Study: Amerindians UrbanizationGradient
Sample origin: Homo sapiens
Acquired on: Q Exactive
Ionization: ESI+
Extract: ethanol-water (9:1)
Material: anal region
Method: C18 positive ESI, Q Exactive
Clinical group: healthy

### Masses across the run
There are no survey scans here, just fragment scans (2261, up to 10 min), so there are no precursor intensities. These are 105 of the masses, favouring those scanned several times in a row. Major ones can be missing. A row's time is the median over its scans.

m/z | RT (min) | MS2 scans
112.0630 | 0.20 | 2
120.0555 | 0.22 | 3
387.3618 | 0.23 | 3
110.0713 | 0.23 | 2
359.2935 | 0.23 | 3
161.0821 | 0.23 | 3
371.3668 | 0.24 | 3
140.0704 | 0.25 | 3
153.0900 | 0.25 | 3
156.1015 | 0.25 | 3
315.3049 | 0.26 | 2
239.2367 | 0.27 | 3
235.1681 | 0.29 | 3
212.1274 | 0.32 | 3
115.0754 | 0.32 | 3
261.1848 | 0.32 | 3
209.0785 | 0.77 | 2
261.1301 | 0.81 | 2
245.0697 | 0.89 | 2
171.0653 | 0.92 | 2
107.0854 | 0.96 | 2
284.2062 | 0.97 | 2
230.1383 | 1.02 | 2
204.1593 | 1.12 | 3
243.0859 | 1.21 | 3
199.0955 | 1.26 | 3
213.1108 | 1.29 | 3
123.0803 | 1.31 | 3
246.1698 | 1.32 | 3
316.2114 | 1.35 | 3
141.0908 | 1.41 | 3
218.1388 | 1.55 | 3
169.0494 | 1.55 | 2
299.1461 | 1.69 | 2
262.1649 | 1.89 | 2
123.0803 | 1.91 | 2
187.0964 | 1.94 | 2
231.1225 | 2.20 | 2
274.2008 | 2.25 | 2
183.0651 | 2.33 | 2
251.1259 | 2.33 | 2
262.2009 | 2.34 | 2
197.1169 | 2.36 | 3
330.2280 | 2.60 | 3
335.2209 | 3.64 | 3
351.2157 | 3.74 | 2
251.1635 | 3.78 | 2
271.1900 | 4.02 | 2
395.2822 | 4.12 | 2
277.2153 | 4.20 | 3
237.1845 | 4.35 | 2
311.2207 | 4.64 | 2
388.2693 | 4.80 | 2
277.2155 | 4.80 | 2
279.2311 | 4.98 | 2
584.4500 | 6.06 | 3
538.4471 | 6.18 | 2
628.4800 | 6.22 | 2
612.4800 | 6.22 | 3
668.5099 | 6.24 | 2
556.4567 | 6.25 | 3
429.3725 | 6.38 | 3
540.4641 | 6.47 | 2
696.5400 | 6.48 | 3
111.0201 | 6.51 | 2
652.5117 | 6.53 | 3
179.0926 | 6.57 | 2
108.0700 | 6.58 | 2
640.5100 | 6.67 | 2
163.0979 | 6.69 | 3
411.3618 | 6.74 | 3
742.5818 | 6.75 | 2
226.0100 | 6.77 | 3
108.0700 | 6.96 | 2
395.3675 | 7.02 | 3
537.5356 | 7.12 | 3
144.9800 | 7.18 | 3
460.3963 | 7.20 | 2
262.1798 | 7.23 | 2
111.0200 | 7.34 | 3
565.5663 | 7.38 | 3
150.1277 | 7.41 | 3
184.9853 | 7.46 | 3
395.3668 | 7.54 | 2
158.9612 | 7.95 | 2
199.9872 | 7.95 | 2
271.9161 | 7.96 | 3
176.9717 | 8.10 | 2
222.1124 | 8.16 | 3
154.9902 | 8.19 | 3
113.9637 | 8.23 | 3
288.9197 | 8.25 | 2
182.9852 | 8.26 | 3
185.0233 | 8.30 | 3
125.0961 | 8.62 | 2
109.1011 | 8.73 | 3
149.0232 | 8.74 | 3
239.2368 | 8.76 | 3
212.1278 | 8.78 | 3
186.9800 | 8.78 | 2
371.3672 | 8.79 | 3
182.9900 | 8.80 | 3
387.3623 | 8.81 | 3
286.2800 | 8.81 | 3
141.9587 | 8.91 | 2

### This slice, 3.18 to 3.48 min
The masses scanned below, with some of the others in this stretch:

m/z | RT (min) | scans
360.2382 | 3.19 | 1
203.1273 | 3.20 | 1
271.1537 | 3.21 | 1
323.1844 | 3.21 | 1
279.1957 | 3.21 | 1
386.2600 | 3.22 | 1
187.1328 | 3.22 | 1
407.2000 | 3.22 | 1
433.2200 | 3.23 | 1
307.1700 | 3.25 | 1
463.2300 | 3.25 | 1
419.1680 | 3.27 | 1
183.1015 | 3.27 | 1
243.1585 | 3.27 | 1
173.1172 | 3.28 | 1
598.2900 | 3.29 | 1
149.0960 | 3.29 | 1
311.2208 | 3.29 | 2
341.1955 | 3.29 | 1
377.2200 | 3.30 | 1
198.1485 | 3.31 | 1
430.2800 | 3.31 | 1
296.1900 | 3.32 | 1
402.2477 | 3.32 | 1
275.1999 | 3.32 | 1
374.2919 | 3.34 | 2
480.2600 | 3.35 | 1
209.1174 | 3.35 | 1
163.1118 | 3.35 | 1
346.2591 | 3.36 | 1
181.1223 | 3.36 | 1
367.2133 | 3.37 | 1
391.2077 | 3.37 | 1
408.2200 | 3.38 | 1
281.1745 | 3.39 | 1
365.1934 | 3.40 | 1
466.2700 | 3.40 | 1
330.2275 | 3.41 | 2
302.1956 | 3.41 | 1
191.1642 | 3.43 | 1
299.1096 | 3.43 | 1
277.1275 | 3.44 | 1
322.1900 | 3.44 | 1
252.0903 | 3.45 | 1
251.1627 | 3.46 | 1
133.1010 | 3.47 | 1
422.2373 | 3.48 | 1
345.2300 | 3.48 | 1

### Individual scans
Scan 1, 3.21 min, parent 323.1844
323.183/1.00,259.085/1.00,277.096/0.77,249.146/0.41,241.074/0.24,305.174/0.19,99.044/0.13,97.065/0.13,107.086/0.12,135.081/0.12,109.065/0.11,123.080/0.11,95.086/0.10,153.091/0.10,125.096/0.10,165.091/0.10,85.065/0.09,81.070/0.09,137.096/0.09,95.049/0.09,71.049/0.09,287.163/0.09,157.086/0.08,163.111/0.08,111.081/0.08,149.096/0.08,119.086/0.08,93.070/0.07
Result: Tentative composition C16H28NaO5+. This scan alone may not settle the call.

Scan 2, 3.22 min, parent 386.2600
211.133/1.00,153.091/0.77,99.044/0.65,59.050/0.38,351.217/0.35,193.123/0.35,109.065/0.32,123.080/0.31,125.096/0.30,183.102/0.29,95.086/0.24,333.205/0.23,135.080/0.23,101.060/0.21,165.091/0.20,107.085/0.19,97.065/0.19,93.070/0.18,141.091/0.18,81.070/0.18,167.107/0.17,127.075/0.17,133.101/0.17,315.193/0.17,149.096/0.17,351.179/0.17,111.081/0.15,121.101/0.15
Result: By mass alone: 149.096 C10H13O+, 111.081 C7H11O+, 107.085 C8H11+, 97.065 C6H9O+, 95.086 C7H11+, 93.070 C7H9+, 81.070 C6H9+, 59.050 C3H7O+. No confident formula. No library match.

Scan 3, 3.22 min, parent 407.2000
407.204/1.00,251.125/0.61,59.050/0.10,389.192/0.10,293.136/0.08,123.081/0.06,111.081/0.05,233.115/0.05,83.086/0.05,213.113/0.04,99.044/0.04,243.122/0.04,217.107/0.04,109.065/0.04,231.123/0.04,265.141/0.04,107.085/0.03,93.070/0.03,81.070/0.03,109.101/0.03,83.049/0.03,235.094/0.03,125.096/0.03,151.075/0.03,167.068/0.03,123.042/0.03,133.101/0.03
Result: By mass alone: 111.081 C7H11O+, 109.101 C8H13+, 109.065 C7H9O+, 107.085 C8H11+, 93.070 C7H9+, 83.086 C6H11+, 81.070 C6H9+, 59.050 C3H7O+. Tentative formulas, best first: C17H31N2O9+, score 0.21. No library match.

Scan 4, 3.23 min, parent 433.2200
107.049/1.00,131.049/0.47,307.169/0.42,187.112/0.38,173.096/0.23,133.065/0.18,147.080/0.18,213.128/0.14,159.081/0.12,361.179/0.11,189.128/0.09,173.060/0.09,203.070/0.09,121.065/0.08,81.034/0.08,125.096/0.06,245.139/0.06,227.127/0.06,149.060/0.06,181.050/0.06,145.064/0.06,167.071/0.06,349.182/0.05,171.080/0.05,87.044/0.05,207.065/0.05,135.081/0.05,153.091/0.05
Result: Ion C24H33O7+, likely [M+H]+ of C24H32O7; structure open.
Peak assignments:
- 361.179 C24H25O3+
- 349.182 C23H25O3+
- 307.169 C21H23O2+
- 245.139 C12H21O5+
- 227.127 C12H19O4+
- 213.128 C15H17O+
- 207.065 C11H11O4+
- 203.070 C12H11O3+
- 189.128 C13H17O+
- 187.112 C13H15O+
- 181.050 C9H9O4+
- 173.096 C12H13O+
- 173.060 C11H9O2+
- 171.080 C12H11O+
- 167.071 C9H11O3+
- 159.081 C11H11O+
- 153.091 C9H13O2+
- 149.060 C9H9O2+
- 147.080 C10H11O+
- 145.064 C10H9O+
- 135.081 C9H11O+
- 133.065 C9H9O+
- 131.049 C9H7O+
- 121.065 C8H9O+
- 107.049 C7H7O+
- 87.044 C4H7O2+
- 81.034 C5H5O+

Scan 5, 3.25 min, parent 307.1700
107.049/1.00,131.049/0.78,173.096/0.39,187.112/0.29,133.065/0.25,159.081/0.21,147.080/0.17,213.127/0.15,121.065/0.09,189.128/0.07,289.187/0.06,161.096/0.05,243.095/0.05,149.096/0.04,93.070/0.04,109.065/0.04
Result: Composition C21H23O2+; not identified further.
Peak assignments:
- 213.127 C15H17O+
- 189.128 C13H17O+
- 187.112 C13H15O+
- 173.096 C12H13O+
- 161.096 C11H13O+
- 159.081 C11H11O+
- 149.096 C10H13O+
- 147.080 C10H11O+
- 133.065 C9H9O+
- 131.049 C9H7O+
- 121.065 C8H9O+
- 109.065 C7H9O+
- 107.049 C7H7O+
- 93.070 C7H9+

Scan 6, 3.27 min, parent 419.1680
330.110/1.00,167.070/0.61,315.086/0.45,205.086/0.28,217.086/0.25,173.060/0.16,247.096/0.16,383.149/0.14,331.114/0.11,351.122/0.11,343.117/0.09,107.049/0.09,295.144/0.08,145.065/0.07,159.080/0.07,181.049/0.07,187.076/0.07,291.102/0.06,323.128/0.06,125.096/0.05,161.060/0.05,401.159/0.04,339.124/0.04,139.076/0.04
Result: Likely syringaresinol, COc1cc(C2OCC3C(c4cc(OC)c(O)c(OC)c4)OCC23)cc(OC)c1O or a close isomer (C22H26O8, [M+H]+).
Possible structures for C22H26O8 [M+H]+ (probability):
- 33% syringaresinol, COc1cc(C2OCC3C(c4cc(OC)c(O)c(OC)c4)OCC23)cc(OC)c1O
- 67% none of these
Peak assignments:
- 401.159 C22H25O7+
- 383.149 C22H23O6+
- 351.122 C21H19O5+
- 343.117 C19H19O6+
- 339.124 C20H19O5+
- 330.110 C18H18O6+•
- 323.128 C20H19O4+
- 315.086 C17H15O6+
- 291.102 C19H15O3+
- 247.096 C14H15O4+
- 217.086 C13H13O3+
- 205.086 C12H13O3+
- 187.076 C12H11O2+
- 181.049 C9H9O4+
- 173.060 C11H9O2+
- 167.070 C9H11O3+
- 161.060 C10H9O2+
- 159.080 C11H11O+
- 145.065 C10H9O+
- 139.076 C8H11O2+
- 107.049 C7H7O+

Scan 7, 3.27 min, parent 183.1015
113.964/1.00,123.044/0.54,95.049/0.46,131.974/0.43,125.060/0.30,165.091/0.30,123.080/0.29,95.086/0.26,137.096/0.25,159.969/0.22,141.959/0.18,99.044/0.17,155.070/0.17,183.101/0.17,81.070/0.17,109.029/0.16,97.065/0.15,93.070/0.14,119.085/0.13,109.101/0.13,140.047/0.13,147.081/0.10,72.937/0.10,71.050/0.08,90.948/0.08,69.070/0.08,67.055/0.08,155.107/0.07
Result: Ion C10H15O3+, likely [M+H]+ of C10H14O3; structure open.
Peak assignments:
- 183.101 precursor
- 165.091 C10H13O2+
- 155.107 C9H15O2+
- 155.070 C8H11O3+
- 147.081 C10H11O+
- 140.047 C7H8O3+•
- 137.096 C9H13O+
- 125.060 C7H9O2+
- 123.044 C7H7O2+
- 119.085 C9H11+
- 109.101 C8H13+
- 109.029 C6H5O2+
- 99.044 C5H7O2+
- 97.065 C6H9O+
- 95.086 C7H11+
- 95.049 C6H7O+
- 93.070 C7H9+
- 81.070 C6H9+
- 71.050 C4H7O+
- 69.070 C5H9+
- 67.055 C5H7+

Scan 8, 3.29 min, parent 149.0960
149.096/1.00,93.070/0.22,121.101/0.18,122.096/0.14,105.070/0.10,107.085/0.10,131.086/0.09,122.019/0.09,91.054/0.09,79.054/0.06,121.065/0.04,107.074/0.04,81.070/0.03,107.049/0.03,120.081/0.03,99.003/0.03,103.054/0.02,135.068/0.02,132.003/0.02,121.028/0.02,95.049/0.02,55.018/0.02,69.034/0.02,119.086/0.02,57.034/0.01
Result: Neutral losses: H2O to 131.086, C2H4 to 121.065, C2H2O to 107.085, C3H6 to 107.049. By mass alone: 131.086 C10H11+, 121.065 C8H9O+, 120.081 C8H10N+, 119.086 C9H11+, 107.085 C8H11+, 105.070 C8H9+, 103.054 C8H7+, 93.070 C7H9+, 91.054 C7H7+, 81.070 C6H9+, 79.054 C6H7+, 69.034 C4H5O+, 55.018 C3H3O+. Often a marker: 91.054 (benzyl or tropylium); isomers are possible. No confident formula. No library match.

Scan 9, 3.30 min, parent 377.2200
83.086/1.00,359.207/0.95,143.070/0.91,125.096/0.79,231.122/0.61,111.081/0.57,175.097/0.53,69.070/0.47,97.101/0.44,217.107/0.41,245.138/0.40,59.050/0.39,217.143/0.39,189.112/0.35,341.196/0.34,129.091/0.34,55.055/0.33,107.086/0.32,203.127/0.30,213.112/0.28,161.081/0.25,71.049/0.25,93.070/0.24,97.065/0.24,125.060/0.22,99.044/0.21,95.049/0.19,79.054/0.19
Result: By mass alone: 107.086 C8H11+, 97.101 C7H13+, 95.049 C6H7O+, 93.070 C7H9+, 83.086 C6H11+, 79.054 C6H7+, 71.049 C4H7O+, 69.070 C5H9+, 59.050 C3H7O+, 55.055 C4H7+. Tentative formulas, best first: C17H34N2O5P+, score 0.46; C19H29N4O4+, score 0.10. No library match.

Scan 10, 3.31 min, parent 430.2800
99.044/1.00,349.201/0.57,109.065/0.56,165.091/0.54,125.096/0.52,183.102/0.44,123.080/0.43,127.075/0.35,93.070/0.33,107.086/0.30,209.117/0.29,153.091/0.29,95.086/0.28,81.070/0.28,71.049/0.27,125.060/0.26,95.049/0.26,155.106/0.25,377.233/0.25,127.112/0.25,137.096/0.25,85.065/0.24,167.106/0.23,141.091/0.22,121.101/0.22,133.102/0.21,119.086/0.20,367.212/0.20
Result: Ion C22H40NO7+, likely [M+NH4]+ of C22H36O7; structure open. This scan alone may not settle the call.
Peak assignments:
- 377.233 C22H33O5+
- 367.212 C20H31O6+
- 349.201 C20H29O5+
- 209.117 C12H17O3+
- 183.102 C10H15O3+
- 167.106 C10H15O2+
- 165.091 C10H13O2+
- 155.106 C9H15O2+
- 153.091 C9H13O2+
- 141.091 C8H13O2+
- 137.096 C9H13O+
- 127.112 C8H15O+
- 127.075 C7H11O2+
- 125.060 C7H9O2+
- 119.086 C9H11+
- 109.065 C7H9O+
- 107.086 C8H11+
- 99.044 C5H7O2+
- 95.086 C7H11+
- 95.049 C6H7O+
- 93.070 C7H9+
- 85.065 C5H9O+
- 81.070 C6H9+
- 71.049 C4H7O+

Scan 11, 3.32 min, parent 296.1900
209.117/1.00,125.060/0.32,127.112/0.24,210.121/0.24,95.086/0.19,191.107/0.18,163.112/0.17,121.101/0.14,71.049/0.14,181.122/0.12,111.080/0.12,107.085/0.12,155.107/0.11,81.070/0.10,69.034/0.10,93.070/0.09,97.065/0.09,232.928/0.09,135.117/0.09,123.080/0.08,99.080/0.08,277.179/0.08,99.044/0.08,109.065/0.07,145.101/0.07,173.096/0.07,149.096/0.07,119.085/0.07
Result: By mass alone: 145.101 C11H13+, 119.085 C9H11+, 107.085 C8H11+, 95.086 C7H11+, 93.070 C7H9+, 81.070 C6H9+, 71.049 C4H7O+, 69.034 C4H5O+. No confident formula. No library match.

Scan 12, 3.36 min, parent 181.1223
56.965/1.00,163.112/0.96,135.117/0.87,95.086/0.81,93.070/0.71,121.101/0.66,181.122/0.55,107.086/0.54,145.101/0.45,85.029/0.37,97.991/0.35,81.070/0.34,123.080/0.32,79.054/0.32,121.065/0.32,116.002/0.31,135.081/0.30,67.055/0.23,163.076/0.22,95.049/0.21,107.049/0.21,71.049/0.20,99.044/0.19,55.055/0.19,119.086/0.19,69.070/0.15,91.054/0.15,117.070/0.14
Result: Composition C11H17O2+; not identified further.
Peak assignments:
- 181.122 precursor
- 163.112 C11H15O+
- 145.101 C11H13+
- 135.081 C9H11O+
- 121.065 C8H9O+
- 119.086 C9H11+
- 117.070 C9H9+
- 107.086 C8H11+
- 107.049 C7H7O+
- 99.044 C5H7O2+
- 95.086 C7H11+
- 95.049 C6H7O+
- 93.070 C7H9+
- 91.054 C7H7+
- 85.029 C4H5O2+
- 81.070 C6H9+
- 79.054 C6H7+
- 71.049 C4H7O+
- 69.070 C5H9+
- 67.055 C5H7+
- 55.055 C4H7+

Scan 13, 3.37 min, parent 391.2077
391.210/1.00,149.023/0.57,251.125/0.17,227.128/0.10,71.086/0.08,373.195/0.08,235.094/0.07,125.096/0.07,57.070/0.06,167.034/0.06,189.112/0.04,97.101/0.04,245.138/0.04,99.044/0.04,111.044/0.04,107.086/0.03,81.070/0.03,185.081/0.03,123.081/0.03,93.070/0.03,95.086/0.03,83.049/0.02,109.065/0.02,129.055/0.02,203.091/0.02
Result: Ion C20H32NaO6+, likely [M+Na]+ of C20H32O6; structure open.
Peak assignments:
- 391.210 precursor
- 251.125 C12H20NaO4+
- 245.138 C12H21O5+
- 235.094 C11H16NaO4+
- 227.128 C12H19O4+
- 203.091 C9H15O5+
- 189.112 C9H17O4+
- 185.081 C9H13O4+
- 167.034 C8H7O4+
- 149.023 C8H5O3+
- 129.055 C6H9O3+
- 111.044 C6H7O2+
- 109.065 C7H9O+
- 107.086 C8H11+
- 99.044 C5H7O2+
- 97.101 C7H13+
- 95.086 C7H11+
- 93.070 C7H9+
- 83.049 C5H7O+
- 81.070 C6H9+
- 71.086 C5H11+
- 57.070 C4H9+

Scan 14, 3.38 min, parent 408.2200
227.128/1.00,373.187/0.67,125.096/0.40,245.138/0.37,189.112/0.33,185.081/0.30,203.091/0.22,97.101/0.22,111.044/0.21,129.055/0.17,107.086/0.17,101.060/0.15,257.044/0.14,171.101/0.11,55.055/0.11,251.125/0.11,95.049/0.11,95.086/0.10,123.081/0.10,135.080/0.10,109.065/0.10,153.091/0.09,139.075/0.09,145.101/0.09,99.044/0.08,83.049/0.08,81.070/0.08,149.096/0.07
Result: Tentative composition C18H34NO9+.
Peak assignments:
- 373.187 C18H29O8+
- 245.138 C12H21O5+
- 227.128 C12H19O4+
- 203.091 C9H15O5+
- 189.112 C9H17O4+
- 185.081 C9H13O4+
- 171.101 C9H15O3+
- 153.091 C9H13O2+
- 149.096 C10H13O+
- 145.101 C11H13+
- 139.075 C8H11O2+
- 135.080 C9H11O+
- 129.055 C6H9O3+
- 111.044 C6H7O2+
- 109.065 C7H9O+
- 107.086 C8H11+
- 101.060 C5H9O2+
- 99.044 C5H7O2+
- 97.101 C7H13+
- 95.086 C7H11+
- 95.049 C6H7O+
- 83.049 C5H7O+
- 81.070 C6H9+
- 55.055 C4H7+

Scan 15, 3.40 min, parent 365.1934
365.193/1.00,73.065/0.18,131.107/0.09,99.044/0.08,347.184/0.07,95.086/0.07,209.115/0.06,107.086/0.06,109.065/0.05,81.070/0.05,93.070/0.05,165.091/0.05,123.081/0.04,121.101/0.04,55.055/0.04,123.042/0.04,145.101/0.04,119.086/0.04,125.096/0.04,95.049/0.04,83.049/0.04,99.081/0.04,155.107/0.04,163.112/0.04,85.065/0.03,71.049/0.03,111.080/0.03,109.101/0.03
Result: Tentative composition C20H29O6+. This scan alone may not settle the call.
Peak assignments:
- 365.193 precursor
- 347.184 C20H27O5+
- 165.091 C10H13O2+
- 163.112 C11H15O+
- 155.107 C9H15O2+
- 145.101 C11H13+
- 131.107 C7H15O2+
- 119.086 C9H11+
- 111.080 C7H11O+
- 109.101 C8H13+
- 109.065 C7H9O+
- 107.086 C8H11+
- 99.081 C6H11O+
- 99.044 C5H7O2+
- 95.086 C7H11+
- 95.049 C6H7O+
- 93.070 C7H9+
- 85.065 C5H9O+
- 83.049 C5H7O+
- 81.070 C6H9+
- 73.065 C4H9O+
- 71.049 C4H7O+
- 55.055 C4H7+

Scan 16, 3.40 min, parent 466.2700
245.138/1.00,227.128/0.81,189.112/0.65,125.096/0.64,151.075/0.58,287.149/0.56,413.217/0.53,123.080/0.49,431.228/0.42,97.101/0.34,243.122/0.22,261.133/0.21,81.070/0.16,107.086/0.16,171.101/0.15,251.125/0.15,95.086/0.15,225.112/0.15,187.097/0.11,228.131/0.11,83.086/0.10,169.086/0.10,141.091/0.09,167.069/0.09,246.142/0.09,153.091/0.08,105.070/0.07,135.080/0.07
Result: By mass alone: 107.086 C8H11+, 105.070 C8H9+, 97.101 C7H13+, 95.086 C7H11+, 83.086 C6H11+, 81.070 C6H9+. No confident formula. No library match.

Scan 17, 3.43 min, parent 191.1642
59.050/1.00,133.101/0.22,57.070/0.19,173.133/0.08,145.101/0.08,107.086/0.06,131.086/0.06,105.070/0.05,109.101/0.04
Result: Tentative composition C10H23O3+. This scan alone may not settle the call.
Possible structures for C10H22O3 [M+H]+ (probability):
- 10% 1-(1-butoxypropan-2-yloxy)propan-2-ol, CCCCOCC(C)OCC(C)O
- 6% 4-(3-hydroxypropyl)heptane-1,7-diol, OCCCC(CCCO)CCCO
- 84% none of these
Peak assignments:
- 109.101 C8H13+
- 107.086 C8H11+
- 59.050 C3H7O+
- 57.070 C4H9+

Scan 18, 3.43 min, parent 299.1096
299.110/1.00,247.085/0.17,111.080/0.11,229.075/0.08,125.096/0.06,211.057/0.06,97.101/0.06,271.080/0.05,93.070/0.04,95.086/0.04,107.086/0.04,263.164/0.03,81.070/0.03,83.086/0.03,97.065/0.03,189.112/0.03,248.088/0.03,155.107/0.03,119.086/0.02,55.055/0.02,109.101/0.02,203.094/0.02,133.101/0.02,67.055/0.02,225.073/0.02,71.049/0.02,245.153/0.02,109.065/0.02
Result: Tentative composition C12H20NaO7+.
Peak assignments:
- 299.110 precursor
- 271.080 C10H16NaO7+
- 225.073 C9H14NaO5+
- 211.057 C8H12NaO5+
- 189.112 C9H17O4+
- 155.107 C9H15O2+
- 119.086 C9H11+
- 111.080 C7H11O+
- 109.101 C8H13+
- 109.065 C7H9O+
- 107.086 C8H11+
- 97.101 C7H13+
- 97.065 C6H9O+
- 95.086 C7H11+
- 93.070 C7H9+
- 83.086 C6H11+
- 81.070 C6H9+
- 71.049 C4H7O+
- 67.055 C5H7+
- 55.055 C4H7+

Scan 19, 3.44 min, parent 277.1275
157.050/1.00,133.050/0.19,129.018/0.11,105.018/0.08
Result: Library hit: Triethyl citrate; C12H20O7; [M+H]+; CCOC(=O)CC(O)(CC(=O)OCC)C(=O)OCC.
Peak assignments:
- 157.050 C7H9O4+
- 133.050 C5H9O4+
- 129.018 C5H5O4+
- 105.018 C3H5O4+

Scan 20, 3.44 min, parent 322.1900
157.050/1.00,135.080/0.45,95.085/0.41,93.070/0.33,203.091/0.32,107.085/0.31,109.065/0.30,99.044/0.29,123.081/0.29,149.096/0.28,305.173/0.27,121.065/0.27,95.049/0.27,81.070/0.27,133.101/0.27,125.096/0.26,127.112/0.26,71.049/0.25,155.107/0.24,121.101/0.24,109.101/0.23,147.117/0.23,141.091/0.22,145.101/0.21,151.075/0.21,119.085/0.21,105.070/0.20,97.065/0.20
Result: By mass alone: 149.096 C10H13O+, 147.117 C11H15+, 145.101 C11H13+, 119.085 C9H11+, 109.101 C8H13+, 107.085 C8H11+, 105.070 C8H9+, 99.044 C5H7O2+, 97.065 C6H9O+, 95.085 C7H11+, 93.070 C7H9+, 81.070 C6H9+, 71.049 C4H7O+. No confident formula. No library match.

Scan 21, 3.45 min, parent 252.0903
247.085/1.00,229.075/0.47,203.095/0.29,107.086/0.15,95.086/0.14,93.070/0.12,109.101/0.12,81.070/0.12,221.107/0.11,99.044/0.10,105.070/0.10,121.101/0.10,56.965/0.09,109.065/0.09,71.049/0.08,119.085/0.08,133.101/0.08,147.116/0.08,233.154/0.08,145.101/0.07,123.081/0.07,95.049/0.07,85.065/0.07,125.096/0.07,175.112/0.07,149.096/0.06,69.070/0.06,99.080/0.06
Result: By mass alone: 147.116 C11H15+, 145.101 C11H13+, 119.085 C9H11+, 109.101 C8H13+, 107.086 C8H11+, 105.070 C8H9+, 95.086 C7H11+, 93.070 C7H9+, 81.070 C6H9+, 71.049 C4H7O+, 69.070 C5H9+. No confident formula. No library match.

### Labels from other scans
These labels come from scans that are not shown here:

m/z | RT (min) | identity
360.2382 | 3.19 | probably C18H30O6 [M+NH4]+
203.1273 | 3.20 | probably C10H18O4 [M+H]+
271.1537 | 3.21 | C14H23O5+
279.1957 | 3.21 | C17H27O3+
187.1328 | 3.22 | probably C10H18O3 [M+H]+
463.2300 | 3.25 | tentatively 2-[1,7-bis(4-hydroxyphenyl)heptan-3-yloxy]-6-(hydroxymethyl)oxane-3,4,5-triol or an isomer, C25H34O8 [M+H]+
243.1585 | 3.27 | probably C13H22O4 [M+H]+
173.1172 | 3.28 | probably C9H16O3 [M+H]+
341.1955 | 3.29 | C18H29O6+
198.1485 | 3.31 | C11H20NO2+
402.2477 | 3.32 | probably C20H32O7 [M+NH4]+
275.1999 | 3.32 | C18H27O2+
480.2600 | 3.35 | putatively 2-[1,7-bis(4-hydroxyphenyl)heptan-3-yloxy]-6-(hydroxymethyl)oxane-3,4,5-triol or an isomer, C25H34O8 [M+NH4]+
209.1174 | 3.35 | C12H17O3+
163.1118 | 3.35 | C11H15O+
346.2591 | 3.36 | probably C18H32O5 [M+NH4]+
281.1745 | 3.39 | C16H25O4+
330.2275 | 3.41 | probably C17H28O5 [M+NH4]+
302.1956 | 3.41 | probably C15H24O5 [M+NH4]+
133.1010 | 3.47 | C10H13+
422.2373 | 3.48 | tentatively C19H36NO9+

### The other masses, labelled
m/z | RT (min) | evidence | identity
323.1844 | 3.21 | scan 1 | tentatively C16H28NaO5+
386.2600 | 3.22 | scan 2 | unknown
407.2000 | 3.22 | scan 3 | unknown
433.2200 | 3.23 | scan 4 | probably C24H32O7 [M+H]+
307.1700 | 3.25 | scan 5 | C21H23O2+
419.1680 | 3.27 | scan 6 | likely syringaresinol or an isomer, C22H26O8 [M+H]+
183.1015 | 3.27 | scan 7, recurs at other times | probably C10H14O3 [M+H]+ (perhaps background, or a peak's tail)
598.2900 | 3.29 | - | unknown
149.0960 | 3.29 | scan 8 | unknown
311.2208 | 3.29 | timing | probably [M+H-H2O]+ of the molecule that gives 346.2591 (C18H32O5)
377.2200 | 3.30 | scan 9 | unknown
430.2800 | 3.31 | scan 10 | probably C22H36O7 [M+NH4]+
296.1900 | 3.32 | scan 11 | unknown
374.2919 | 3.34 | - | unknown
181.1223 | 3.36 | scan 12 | C11H17O2+
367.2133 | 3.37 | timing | probably [M+H-H2O]+ of the molecule that gives 402.2477 (C20H32O7)
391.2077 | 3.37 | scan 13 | probably C20H32O6 [M+Na]+
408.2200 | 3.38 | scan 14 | tentatively C18H34NO9+
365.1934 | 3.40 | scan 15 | tentatively C20H29O6+
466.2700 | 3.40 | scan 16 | unknown
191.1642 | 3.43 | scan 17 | tentatively C10H23O3+
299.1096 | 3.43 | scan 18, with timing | probably [M+Na]+ of the molecule that gives 277.1275 (putatively Triethyl citrate), usually a lab contaminant
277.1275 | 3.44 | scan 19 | putatively Triethyl citrate, C12H20O7 [M+H]+, usually a lab contaminant
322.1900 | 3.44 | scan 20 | unknown
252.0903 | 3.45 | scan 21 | unknown
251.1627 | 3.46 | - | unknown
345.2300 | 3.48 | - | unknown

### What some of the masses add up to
- At 3.32 min, 2 masses probably come from one molecule, C20H32O7: 402.2477 [M+NH4]+ and 367.2133 [M+H-H2O]+.
- At 3.36 min, 2 masses probably come from one molecule, C18H32O5: 346.2591 [M+NH4]+ and 311.2208 [M+H-H2O]+.
- At 3.44 min, 2 masses probably come from one molecule, putatively Triethyl citrate (C12H20O7), usually a lab contaminant: 277.1275 [M+H]+ and 299.1096 [M+Na]+.